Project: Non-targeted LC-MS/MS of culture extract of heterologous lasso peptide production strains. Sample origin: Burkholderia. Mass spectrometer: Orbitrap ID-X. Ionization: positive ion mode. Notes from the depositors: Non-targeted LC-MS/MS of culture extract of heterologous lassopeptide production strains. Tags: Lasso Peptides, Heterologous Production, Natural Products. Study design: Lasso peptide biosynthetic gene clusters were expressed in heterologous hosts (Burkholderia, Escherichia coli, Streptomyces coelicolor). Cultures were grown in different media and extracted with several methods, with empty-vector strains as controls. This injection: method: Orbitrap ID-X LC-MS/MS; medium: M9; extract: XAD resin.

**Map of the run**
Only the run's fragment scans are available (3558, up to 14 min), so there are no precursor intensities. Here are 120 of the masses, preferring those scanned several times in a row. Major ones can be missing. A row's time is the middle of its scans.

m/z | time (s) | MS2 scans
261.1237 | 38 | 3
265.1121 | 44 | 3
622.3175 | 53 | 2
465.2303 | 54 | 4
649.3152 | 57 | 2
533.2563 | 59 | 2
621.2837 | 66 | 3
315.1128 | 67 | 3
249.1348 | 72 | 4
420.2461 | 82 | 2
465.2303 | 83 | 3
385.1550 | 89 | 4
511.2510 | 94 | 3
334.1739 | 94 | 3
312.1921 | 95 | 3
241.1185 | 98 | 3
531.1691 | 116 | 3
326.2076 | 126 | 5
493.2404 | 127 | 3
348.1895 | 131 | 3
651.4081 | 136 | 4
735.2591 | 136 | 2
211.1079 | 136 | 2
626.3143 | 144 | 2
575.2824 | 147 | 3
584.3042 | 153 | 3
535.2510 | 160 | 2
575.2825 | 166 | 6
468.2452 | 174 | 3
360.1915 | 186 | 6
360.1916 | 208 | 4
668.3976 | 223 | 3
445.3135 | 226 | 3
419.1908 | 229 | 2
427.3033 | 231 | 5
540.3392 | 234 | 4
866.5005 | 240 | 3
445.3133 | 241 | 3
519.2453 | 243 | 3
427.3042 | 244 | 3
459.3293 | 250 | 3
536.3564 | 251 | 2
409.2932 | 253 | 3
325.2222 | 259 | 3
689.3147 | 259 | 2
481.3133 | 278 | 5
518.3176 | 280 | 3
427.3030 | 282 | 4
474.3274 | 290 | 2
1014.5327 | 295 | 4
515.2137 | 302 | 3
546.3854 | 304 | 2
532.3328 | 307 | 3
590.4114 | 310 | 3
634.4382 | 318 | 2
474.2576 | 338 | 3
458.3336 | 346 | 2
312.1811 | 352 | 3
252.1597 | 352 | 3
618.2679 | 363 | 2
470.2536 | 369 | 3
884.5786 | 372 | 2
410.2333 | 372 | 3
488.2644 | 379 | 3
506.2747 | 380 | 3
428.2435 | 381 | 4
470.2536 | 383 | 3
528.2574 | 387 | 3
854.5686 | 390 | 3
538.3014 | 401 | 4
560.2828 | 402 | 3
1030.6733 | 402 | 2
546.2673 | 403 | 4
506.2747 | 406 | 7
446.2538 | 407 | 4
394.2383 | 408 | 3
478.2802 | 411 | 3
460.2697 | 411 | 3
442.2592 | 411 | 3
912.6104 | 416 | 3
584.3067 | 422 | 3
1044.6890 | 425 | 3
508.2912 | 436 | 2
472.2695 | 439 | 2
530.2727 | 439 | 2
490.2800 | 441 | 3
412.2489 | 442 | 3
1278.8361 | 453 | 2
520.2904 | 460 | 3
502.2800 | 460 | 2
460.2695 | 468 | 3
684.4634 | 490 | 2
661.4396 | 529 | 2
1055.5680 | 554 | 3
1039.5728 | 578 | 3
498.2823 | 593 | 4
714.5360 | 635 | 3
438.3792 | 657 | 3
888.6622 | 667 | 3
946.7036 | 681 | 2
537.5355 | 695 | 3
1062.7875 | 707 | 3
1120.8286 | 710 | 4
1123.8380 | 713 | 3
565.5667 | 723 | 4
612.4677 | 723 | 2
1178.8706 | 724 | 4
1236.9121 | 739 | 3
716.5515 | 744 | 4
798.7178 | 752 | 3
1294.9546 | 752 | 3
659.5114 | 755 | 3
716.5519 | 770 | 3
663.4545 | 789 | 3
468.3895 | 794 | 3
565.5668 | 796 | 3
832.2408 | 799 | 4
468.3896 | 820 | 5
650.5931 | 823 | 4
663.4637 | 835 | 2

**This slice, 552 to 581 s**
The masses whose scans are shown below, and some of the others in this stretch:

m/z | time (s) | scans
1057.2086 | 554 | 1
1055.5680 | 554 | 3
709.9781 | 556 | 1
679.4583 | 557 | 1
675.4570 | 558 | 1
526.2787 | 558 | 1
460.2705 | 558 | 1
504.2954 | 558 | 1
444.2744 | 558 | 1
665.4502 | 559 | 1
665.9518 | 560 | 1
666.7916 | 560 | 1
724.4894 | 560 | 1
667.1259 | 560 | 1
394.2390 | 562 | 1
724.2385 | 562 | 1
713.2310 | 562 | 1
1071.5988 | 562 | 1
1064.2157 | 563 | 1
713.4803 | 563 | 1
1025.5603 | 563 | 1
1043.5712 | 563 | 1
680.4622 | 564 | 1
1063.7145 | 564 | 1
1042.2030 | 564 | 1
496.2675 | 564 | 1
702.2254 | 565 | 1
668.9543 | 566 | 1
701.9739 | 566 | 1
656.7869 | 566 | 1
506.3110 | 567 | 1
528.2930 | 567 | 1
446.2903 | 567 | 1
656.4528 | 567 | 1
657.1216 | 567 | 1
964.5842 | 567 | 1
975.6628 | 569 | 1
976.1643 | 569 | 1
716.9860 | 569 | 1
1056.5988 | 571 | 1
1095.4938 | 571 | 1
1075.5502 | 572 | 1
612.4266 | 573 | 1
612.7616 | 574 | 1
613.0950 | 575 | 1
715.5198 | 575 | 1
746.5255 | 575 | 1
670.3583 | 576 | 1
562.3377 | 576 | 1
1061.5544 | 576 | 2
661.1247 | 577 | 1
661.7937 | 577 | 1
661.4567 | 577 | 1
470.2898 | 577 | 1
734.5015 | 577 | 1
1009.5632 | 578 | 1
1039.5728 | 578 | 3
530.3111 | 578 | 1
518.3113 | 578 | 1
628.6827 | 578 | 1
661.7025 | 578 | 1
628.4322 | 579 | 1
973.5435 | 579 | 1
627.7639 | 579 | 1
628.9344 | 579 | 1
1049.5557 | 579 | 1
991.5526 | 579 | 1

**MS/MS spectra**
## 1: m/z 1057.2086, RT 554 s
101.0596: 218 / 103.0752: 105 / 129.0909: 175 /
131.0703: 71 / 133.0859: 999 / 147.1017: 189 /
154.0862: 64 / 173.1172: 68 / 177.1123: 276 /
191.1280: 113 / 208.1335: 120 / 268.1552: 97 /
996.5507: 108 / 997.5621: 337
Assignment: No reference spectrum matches. Formula: undetermined. Low-mass fragments fit 173.1172 C9H17O3+, 154.0862 C8H12NO2+, 147.1017 C7H15O3+, 131.0703 C6H11O3+, 129.0909 C7H13O2+, 103.0752 C5H11O2+, 101.0596 C5H9O2+.

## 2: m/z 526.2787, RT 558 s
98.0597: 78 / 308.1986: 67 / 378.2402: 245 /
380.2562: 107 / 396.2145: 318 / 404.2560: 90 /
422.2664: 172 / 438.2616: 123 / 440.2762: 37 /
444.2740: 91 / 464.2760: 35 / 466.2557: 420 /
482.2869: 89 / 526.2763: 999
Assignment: Tentatively Spliceostatin B, C=C1CC(C=CC(C)=CCC2OC(C)C(NC(=O)C=CC(C)OC(C)=O)CC2C)OC(CC(=O)O)C1 or a related isomer (C28H41NO7, [M+Na]+).
Structure candidates for C28H41NO7 [M+Na]+, most likely first: Spliceostatin B, C=C1CC(C=CC(C)=CCC2OC(C)C(NC(=O)C=CC(C)OC(C)=O)CC2C)OC(CC(=O)O)C1, p=12% | CC(=O)OC(C)C=CC(=O)NC1CC(C)C(CC=C(C)C=CC2OC3(CC3)CC3(CO3)C2O)OC1C, p=6% | CC(=O)OC(C)C=CC(=O)NC1CC(C)C(CC=C(C)C=CC2CC3(CO3)CC(CC=O)O2)OC1C, p=4% | other, p=78%
Assigned peaks: 98.0597 C5H8NO+ | 308.1986 C19H27NNaO+ | 378.2402 C23H33NNaO2+ | 380.2562 C23H35NNaO2+ | 396.2145 C22H31NNaO4+ | 404.2560 C25H35NNaO2+ | 422.2664 C25H37NNaO3+ | 438.2616 C25H37NNaO4+ (loss of C3H4O3) | 440.2762 C25H39NNaO4+ (loss of C3H2O3) | 444.2740 C26H38NO5+ (loss of C2H3NaO2) | 464.2760 C27H39NNaO4+ (loss of CH2O3) | 466.2557 C26H37NNaO5+ (loss of C2H4O2) | 482.2869 C27H41NNaO5+ (loss of CO2) | 526.2763 C28H41NNaO7+ (precursor)

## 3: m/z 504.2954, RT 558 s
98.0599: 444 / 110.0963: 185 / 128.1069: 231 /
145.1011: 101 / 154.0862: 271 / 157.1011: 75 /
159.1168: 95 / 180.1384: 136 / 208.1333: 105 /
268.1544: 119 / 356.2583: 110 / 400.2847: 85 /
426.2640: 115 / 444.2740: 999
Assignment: Appears at about the same time as scan 2, and the two masses fit one molecule, C28H41NO7, as [M+Na]+ there and [M+H]+ here. So this ion is probably C28H42NO7+.
Structure candidates, most likely first: CC(=O)OC(C)C=CC(=O)NC1CC(C)C(CC=C(C)C=CC2OC3(CC3)CC3(CO3)C2O)OC1C as [M+H]+, p=18% | Spliceostatin B, C=C1CC(C=CC(C)=CCC2OC(C)C(NC(=O)C=CC(C)OC(C)=O)CC2C)OC(CC(=O)O)C1 as [M+H]+, p=9% | COC1(C)CC2(CO2)C(O)C(C=CC(C)=CCC2OC(C)C(NC(=O)C=CC(C)OC(C)=O)CC2C)O1 as [M+H-H2O]+, p=3% | other, p=70%
Assigned peaks: 98.0599 C5H8NO+ | 110.0963 C7H12N+ | 128.1069 C7H14NO+ | 145.1011 C11H13+ | 154.0862 C8H12NO2+ | 157.1011 C12H13+ | 159.1168 C12H15+ | 180.1384 C11H18NO+ | 208.1333 C12H18NO2+ | 268.1544 C14H22NO4+ | 356.2583 C23H34NO2+ | 400.2847 C25H38NO3+ | 426.2640 C26H36NO4+ (loss of C2H6O3) | 444.2740 C26H38NO5+ (loss of C2H4O2)

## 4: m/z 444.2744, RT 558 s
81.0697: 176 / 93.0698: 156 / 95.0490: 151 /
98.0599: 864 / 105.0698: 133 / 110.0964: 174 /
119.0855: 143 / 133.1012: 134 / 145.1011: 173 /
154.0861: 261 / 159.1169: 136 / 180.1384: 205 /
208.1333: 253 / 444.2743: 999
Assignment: The ion is C26H38NO5+.
Assigned peaks: 81.0697 C6H9+ | 93.0698 C7H9+ | 95.0490 C6H7O+ | 98.0599 C5H8NO+ | 105.0698 C8H9+ | 110.0964 C7H12N+ | 119.0855 C9H11+ | 145.1011 C11H13+ | 154.0861 C8H12NO2+ | 159.1169 C12H15+ | 180.1384 C11H18NO+ | 208.1333 C12H18NO2+ | 444.2743 C26H38NO5+ (precursor)

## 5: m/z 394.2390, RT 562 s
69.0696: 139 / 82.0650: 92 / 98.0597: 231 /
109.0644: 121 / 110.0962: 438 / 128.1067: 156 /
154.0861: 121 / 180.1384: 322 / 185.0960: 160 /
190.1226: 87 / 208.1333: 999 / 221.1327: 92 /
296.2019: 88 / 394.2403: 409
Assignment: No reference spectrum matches. Tentative formulas, best first: C25H32NO3+, score 0.27. Low-mass fragments fit 154.0861 C8H12NO2+, 128.1067 C7H14NO+, 110.0962 C7H12N+, 109.0644 C7H9O+, 98.0597 C5H8NO+, 82.0650 C5H8N+, 69.0696 C5H9+.

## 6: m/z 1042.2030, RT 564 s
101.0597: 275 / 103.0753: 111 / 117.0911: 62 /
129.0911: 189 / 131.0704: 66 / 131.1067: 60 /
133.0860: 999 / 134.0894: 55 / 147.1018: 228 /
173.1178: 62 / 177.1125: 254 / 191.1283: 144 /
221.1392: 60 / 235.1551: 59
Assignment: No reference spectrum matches. Formula: undetermined. Low-mass fragments fit 147.1018 C7H15O3+, 131.1067 C7H15O2+, 131.0704 C6H11O3+, 129.0911 C7H13O2+, 117.0911 C6H13O2+, 103.0753 C5H11O2+, 101.0597 C5H9O2+.

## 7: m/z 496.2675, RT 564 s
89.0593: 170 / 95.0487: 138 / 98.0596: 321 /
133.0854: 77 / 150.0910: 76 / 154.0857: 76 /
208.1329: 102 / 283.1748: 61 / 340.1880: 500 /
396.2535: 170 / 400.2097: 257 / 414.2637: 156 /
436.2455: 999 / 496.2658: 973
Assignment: C27H39NNaO6+; most likely C27H39NO6 as [M+Na]+. No structure assigned.
Structure candidates for C27H39NO6 [M+Na]+, most likely first: CC(=O)OC(C)C=CC(=O)NC1CC(C)C(CC=C(C)C=CC2CC3(C=C(C)O2)CO3)OC1C (in silico), p=19% | CC(=O)OC(C)C=CC(=O)NC1CC(C)C(=CC=C(C)C=CC2CC3(CCO2)OC3C)OC1C, p=5% | other, p=76%
Assigned peaks: 95.0487 C6H7O+ | 98.0596 C5H8NO+ | 150.0910 C9H12NO+ | 154.0857 C8H12NO2+ | 208.1329 C12H18NO2+ | 340.1880 C19H27NNaO3+ | 396.2535 C25H34NO3+ | 400.2097 C21H31NNaO5+ (loss of C6H8O) | 414.2637 C25H36NO4+ (loss of C2H3NaO2) | 436.2455 C25H35NNaO4+ (loss of C2H4O2) | 496.2658 C27H39NNaO6+ (precursor)

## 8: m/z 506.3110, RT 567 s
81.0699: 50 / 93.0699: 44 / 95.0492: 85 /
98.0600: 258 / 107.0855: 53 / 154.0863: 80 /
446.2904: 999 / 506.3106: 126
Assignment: C28H44NO7+; most likely C28H43NO7 as [M+H]+. No structure assigned.
Assigned peaks: 81.0699 C6H9+ | 93.0699 C7H9+ | 95.0492 C6H7O+ | 98.0600 C5H8NO+ | 107.0855 C8H11+ | 154.0863 C8H12NO2+ | 446.2904 C26H40NO5+ (loss of C2H4O2) | 506.3106 C28H44NO7+ (precursor)

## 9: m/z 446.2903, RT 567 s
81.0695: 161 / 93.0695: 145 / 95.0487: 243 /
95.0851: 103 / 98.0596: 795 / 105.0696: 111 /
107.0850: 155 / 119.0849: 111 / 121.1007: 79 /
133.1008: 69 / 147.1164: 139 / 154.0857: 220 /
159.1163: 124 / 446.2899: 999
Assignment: The ion is C26H40NO5+.
Assigned peaks: 81.0695 C6H9+ | 93.0695 C7H9+ | 95.0487 C6H7O+ | 95.0851 C7H11+ | 98.0596 C5H8NO+ | 105.0696 C8H9+ | 107.0850 C8H11+ | 119.0849 C9H11+ | 121.1007 C9H13+ | 147.1164 C11H15+ | 154.0857 C8H12NO2+ | 159.1163 C12H15+ | 446.2899 C26H40NO5+ (precursor)

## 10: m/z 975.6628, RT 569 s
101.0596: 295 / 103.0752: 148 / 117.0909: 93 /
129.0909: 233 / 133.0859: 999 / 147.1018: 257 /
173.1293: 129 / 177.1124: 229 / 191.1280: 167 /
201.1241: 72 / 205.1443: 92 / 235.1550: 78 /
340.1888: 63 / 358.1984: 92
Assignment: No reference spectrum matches. Formula: undetermined. Low-mass fragments fit 147.1018 C7H15O3+, 129.0909 C7H13O2+, 117.0909 C6H13O2+, 103.0752 C5H11O2+, 101.0596 C5H9O2+.

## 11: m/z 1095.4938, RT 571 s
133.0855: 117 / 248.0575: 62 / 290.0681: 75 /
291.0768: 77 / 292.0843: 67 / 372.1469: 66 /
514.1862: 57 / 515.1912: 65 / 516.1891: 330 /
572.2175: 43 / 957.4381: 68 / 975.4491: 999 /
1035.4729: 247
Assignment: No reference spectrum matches. Formula: undetermined. Losses from the precursor: C2H4O2 to 1035.4729.

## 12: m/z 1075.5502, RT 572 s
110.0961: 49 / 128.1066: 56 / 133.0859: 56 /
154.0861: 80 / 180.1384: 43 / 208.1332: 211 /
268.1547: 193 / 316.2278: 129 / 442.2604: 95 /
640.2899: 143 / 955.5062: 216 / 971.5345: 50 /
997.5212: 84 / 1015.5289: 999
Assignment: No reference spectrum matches. Formula: undetermined. Losses from the precursor: C2H4O2 to 1015.5289. Low-mass fragments fit 154.0861 C8H12NO2+, 128.1066 C7H14NO+.

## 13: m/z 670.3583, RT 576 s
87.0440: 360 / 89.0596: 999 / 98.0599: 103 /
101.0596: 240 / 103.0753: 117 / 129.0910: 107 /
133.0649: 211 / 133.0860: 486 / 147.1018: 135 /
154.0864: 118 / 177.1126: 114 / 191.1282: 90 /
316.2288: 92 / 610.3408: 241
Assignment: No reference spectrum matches. Formula: undetermined. Low-mass fragments fit 154.0864 C8H12NO2+, 147.1018 C7H15O3+, 129.0910 C7H13O2+, 103.0753 C5H11O2+, 101.0596 C5H9O2+, 98.0599 C5H8NO+, 89.0596 C4H9O2+, 87.0440 C4H7O2+. Possible markers: 89.0596 (polyethylene glycol unit).

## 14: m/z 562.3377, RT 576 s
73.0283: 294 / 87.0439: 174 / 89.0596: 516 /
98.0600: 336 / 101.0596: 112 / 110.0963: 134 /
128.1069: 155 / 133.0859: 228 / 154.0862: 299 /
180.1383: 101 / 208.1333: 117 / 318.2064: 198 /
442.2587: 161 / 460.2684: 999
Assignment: C31H48NO8+; most likely C31H47NO8 as [M+H]+. No structure assigned.
Assigned peaks: 73.0283 C3H5O2+ | 87.0439 C4H7O2+ | 98.0600 C5H8NO+ | 101.0596 C5H9O2+ | 110.0963 C7H12N+ | 128.1069 C7H14NO+ | 154.0862 C8H12NO2+ | 180.1383 C11H18NO+ | 208.1333 C12H18NO2+ | 318.2064 C19H28NO3+ | 442.2587 C26H36NO5+ | 460.2684 C26H38NO6+

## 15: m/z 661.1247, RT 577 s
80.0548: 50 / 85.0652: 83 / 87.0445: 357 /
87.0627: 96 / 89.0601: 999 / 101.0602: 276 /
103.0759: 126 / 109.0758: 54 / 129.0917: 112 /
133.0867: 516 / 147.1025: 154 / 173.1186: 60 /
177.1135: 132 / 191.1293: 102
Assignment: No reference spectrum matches. Formula: undetermined. Low-mass fragments fit 109.0758 C6H9N2+, 89.0601 C4H9O2+, 87.0445 C4H7O2+, 85.0652 C5H9O+. Possible markers: 89.0601 (polyethylene glycol unit).

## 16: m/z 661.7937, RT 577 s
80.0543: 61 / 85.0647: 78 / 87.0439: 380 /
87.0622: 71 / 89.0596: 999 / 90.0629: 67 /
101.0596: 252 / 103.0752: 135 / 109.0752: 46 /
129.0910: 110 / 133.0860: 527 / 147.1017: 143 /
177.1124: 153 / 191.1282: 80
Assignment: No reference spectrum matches. Formula: undetermined. Low-mass fragments fit 147.1017 C7H15O3+, 129.0910 C7H13O2+, 103.0752 C5H11O2+, 101.0596 C5H9O2+, 89.0596 C4H9O2+, 87.0439 C4H7O2+, 85.0647 C5H9O+. Possible markers: 89.0596 (polyethylene glycol unit).

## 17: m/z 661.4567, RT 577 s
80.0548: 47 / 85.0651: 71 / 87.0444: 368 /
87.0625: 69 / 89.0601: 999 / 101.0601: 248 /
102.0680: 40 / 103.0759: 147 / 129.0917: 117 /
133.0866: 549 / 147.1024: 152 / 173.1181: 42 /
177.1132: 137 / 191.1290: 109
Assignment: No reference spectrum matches. Formula: undetermined. Low-mass fragments fit 101.0601 C5H9O2+, 89.0601 C4H9O2+, 87.0444 C4H7O2+, 85.0651 C5H9O+. Possible markers: 89.0601 (polyethylene glycol unit).

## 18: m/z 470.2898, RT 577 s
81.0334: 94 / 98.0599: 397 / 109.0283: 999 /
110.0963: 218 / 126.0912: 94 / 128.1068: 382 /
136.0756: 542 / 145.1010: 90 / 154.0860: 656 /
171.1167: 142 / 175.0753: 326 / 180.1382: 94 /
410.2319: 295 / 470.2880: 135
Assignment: Ion formula probably C28H40NO5+.
Assigned peaks: 81.0334 C5H5O+ | 98.0599 C5H8NO+ | 109.0283 C6H5O2+ | 110.0963 C7H12N+ | 126.0912 C7H12NO+ | 128.1068 C7H14NO+ | 136.0756 C8H10NO+ | 145.1010 C11H13+ | 154.0860 C8H12NO2+ | 171.1167 C13H15+ | 175.0753 C11H11O2+ | 180.1382 C11H18NO+ | 410.2319 C25H32NO4+ (loss of C3H8O) | 470.2880 C28H40NO5+ (precursor)

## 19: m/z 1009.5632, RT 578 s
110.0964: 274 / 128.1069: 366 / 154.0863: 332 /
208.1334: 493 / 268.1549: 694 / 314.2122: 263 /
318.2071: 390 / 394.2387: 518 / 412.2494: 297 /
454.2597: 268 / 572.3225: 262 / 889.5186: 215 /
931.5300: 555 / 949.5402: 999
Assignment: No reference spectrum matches. Formula: undetermined. Losses from the precursor: C2H4O2 to 949.5402. Low-mass fragments fit 154.0863 C8H12NO2+, 128.1069 C7H14NO+, 110.0964 C7H12N+.

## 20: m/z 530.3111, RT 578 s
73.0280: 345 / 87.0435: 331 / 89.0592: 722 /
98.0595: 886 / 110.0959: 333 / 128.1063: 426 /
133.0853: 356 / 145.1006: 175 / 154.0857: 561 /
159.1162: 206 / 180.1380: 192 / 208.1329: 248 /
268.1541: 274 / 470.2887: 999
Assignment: Ion formula probably C30H44NO7+.
Assigned peaks: 73.0280 C3H5O2+ | 87.0435 C4H7O2+ | 98.0595 C5H8NO+ | 110.0959 C7H12N+ | 128.1063 C7H14NO+ | 145.1006 C11H13+ | 154.0857 C8H12NO2+ | 159.1162 C12H15+ | 180.1380 C11H18NO+ | 208.1329 C12H18NO2+ | 268.1541 C14H22NO4+ | 470.2887 C28H40NO5+ (loss of C2H4O2)

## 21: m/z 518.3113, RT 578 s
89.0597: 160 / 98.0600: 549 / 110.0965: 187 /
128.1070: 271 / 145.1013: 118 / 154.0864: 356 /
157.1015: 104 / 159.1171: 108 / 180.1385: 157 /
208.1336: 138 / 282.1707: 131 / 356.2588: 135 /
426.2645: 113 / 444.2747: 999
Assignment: Tentatively CC(=O)CC1CC2(CO2)CC(C=CC(C)=CCC2OC(C)C(NC(=O)C=CC(C)OC(C)=O)CC2C)O1 or a related isomer (C29H43NO7, [M+H]+).
Assigned peaks: 98.0600 C5H8NO+ | 110.0965 C7H12N+ | 128.1070 C7H14NO+ | 145.1013 C11H13+ | 154.0864 C8H12NO2+ | 157.1015 C12H13+ | 159.1171 C12H15+ | 180.1385 C11H18NO+ | 208.1336 C12H18NO2+ | 282.1707 C15H24NO4+ | 356.2588 C23H34NO2+ | 426.2645 C26H36NO4+ (loss of C3H8O3) | 444.2747 C26H38NO5+ (loss of C3H6O2)

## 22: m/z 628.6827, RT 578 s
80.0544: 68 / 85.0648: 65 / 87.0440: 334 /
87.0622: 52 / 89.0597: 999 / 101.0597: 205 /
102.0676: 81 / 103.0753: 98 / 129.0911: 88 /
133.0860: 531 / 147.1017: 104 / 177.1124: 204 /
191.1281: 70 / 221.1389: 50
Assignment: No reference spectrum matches. Formula: undetermined. Low-mass fragments fit 147.1017 C7H15O3+, 129.0911 C7H13O2+, 103.0753 C5H11O2+, 101.0597 C5H9O2+, 89.0597 C4H9O2+, 87.0440 C4H7O2+, 85.0648 C5H9O+. Possible markers: 89.0597 (polyethylene glycol unit).

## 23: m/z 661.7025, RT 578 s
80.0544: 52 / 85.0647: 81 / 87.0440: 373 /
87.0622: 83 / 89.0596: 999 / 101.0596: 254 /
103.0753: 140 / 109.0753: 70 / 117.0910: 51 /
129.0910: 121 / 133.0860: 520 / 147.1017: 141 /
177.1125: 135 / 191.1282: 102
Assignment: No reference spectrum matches. Formula: undetermined. Low-mass fragments fit 147.1017 C7H15O3+, 129.0910 C7H13O2+, 117.0910 C6H13O2+, 103.0753 C5H11O2+, 101.0596 C5H9O2+, 89.0596 C4H9O2+, 87.0440 C4H7O2+, 85.0647 C5H9O+. Possible markers: 89.0596 (polyethylene glycol unit).

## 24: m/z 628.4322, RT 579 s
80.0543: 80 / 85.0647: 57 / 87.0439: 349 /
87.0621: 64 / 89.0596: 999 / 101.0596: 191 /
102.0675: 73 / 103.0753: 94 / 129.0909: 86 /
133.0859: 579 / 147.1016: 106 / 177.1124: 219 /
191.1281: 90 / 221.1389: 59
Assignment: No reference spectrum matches. Tentative formulas, best first: C32H64NNaO7P+, score 0.46. Low-mass fragments fit 147.1016 C7H15O3+, 129.0909 C7H13O2+, 103.0753 C5H11O2+, 101.0596 C5H9O2+, 89.0596 C4H9O2+, 87.0439 C4H7O2+, 85.0647 C5H9O+. Possible markers: 89.0596 (polyethylene glycol unit).

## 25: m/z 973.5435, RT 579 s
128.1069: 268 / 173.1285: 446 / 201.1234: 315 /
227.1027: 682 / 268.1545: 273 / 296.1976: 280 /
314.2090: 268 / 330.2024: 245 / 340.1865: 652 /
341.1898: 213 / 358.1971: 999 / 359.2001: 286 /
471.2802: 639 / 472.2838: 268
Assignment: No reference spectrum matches. Formula: undetermined. Low-mass fragments fit 173.1285 C8H17N2O2+, 128.1069 C7H14NO+.

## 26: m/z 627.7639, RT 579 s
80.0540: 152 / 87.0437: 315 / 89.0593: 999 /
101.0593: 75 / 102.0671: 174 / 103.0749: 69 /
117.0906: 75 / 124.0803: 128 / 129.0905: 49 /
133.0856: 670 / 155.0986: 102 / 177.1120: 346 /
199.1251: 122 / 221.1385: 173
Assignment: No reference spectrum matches. Formula: undetermined. Low-mass fragments fit 117.0906 C6H13O2+, 103.0749 C5H11O2+, 101.0593 C5H9O2+, 89.0593 C4H9O2+, 87.0437 C4H7O2+. Possible markers: 89.0593 (polyethylene glycol unit).

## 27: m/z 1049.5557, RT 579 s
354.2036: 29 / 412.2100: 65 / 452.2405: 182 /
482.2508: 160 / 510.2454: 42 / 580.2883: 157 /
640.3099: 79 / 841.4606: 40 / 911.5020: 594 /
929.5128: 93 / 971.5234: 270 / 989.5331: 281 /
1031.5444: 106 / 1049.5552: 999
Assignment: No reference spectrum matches. Formula: undetermined. Losses from the precursor: H2O to 1031.5444, C2H4O2 to 989.5331.

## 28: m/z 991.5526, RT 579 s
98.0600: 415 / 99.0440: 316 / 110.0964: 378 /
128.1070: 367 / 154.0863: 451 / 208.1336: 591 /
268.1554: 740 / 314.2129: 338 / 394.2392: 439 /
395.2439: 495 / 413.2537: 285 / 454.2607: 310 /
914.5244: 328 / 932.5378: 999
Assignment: A weak lead: LPG 16:0, C22H45O9P, [2M+Na]+. This ion alone may not settle the call.
Assigned peaks: 99.0440 C5H7O2+ | 395.2439 C17H42NaO4P2+ | 413.2537 C22H37O7+

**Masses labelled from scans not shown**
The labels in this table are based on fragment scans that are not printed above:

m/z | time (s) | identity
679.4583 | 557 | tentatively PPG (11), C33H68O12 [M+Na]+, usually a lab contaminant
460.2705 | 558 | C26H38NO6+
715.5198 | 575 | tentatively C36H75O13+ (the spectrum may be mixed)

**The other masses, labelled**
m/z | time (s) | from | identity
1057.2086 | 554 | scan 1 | not assigned
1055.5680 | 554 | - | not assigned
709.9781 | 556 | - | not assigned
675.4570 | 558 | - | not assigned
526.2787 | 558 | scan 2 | tentatively Spliceostatin B or an isomer, C28H41NO7 [M+Na]+
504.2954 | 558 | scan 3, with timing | probably [M+H]+ of the molecule that gives 526.2787 (tentatively Spliceostatin B or an isomer)
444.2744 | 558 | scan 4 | C26H38NO5+
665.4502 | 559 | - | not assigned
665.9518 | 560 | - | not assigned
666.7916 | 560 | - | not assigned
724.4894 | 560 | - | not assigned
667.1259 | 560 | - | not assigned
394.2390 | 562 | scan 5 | not assigned
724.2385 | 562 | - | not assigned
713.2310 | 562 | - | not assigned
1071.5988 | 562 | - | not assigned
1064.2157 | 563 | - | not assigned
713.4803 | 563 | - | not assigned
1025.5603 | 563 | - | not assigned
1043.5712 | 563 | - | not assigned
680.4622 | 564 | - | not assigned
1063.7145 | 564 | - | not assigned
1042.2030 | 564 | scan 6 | not assigned
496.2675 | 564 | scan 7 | probably C27H39NO6 [M+Na]+
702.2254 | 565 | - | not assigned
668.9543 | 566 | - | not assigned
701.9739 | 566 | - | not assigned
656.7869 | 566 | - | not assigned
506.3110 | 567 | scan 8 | probably C28H43NO7 [M+H]+
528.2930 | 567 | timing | probably [M+Na]+ of the molecule that gives 506.3110 (C28H43NO7)
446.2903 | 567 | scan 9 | C26H40NO5+
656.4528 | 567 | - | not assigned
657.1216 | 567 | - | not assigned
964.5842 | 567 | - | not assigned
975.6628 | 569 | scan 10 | not assigned
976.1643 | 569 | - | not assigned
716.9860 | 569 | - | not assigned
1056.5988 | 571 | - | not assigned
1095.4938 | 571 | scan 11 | not assigned
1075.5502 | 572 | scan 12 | not assigned
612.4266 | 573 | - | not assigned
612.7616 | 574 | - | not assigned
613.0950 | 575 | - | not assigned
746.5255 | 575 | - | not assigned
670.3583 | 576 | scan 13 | not assigned
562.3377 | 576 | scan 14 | probably C31H47NO8 [M+H]+
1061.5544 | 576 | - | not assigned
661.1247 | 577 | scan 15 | not assigned
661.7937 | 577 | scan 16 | not assigned
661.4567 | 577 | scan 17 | not assigned
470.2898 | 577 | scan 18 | tentatively C28H40NO5+
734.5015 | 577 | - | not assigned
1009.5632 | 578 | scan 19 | not assigned
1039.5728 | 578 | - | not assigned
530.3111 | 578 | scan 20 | tentatively C30H44NO7+
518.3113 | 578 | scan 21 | tentatively CC(=O)CC1CC2(CO2)CC(C=CC(C)=CCC2OC(C)C(NC(=O)C=CC(C)OC(C)=O)CC2C)O1 or an isomer, C29H43NO7 [M+H]+
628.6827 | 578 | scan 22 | not assigned
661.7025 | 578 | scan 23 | not assigned
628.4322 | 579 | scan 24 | not assigned
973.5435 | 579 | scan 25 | not assigned
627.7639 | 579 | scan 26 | not assigned
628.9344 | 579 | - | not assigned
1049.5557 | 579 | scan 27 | not assigned
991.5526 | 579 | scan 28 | tentatively LPG 16:0, C22H45O9P [2M+Na]+

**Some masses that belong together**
- At 558 s, 2 masses probably come from one molecule, tentatively Spliceostatin B or an isomer (C28H41NO7): 526.2787 [M+Na]+ and 504.2954 [M+H]+.
- At 567 s, 2 masses probably come from one molecule, C28H43NO7: 506.3110 [M+H]+ and 528.2930 [M+Na]+.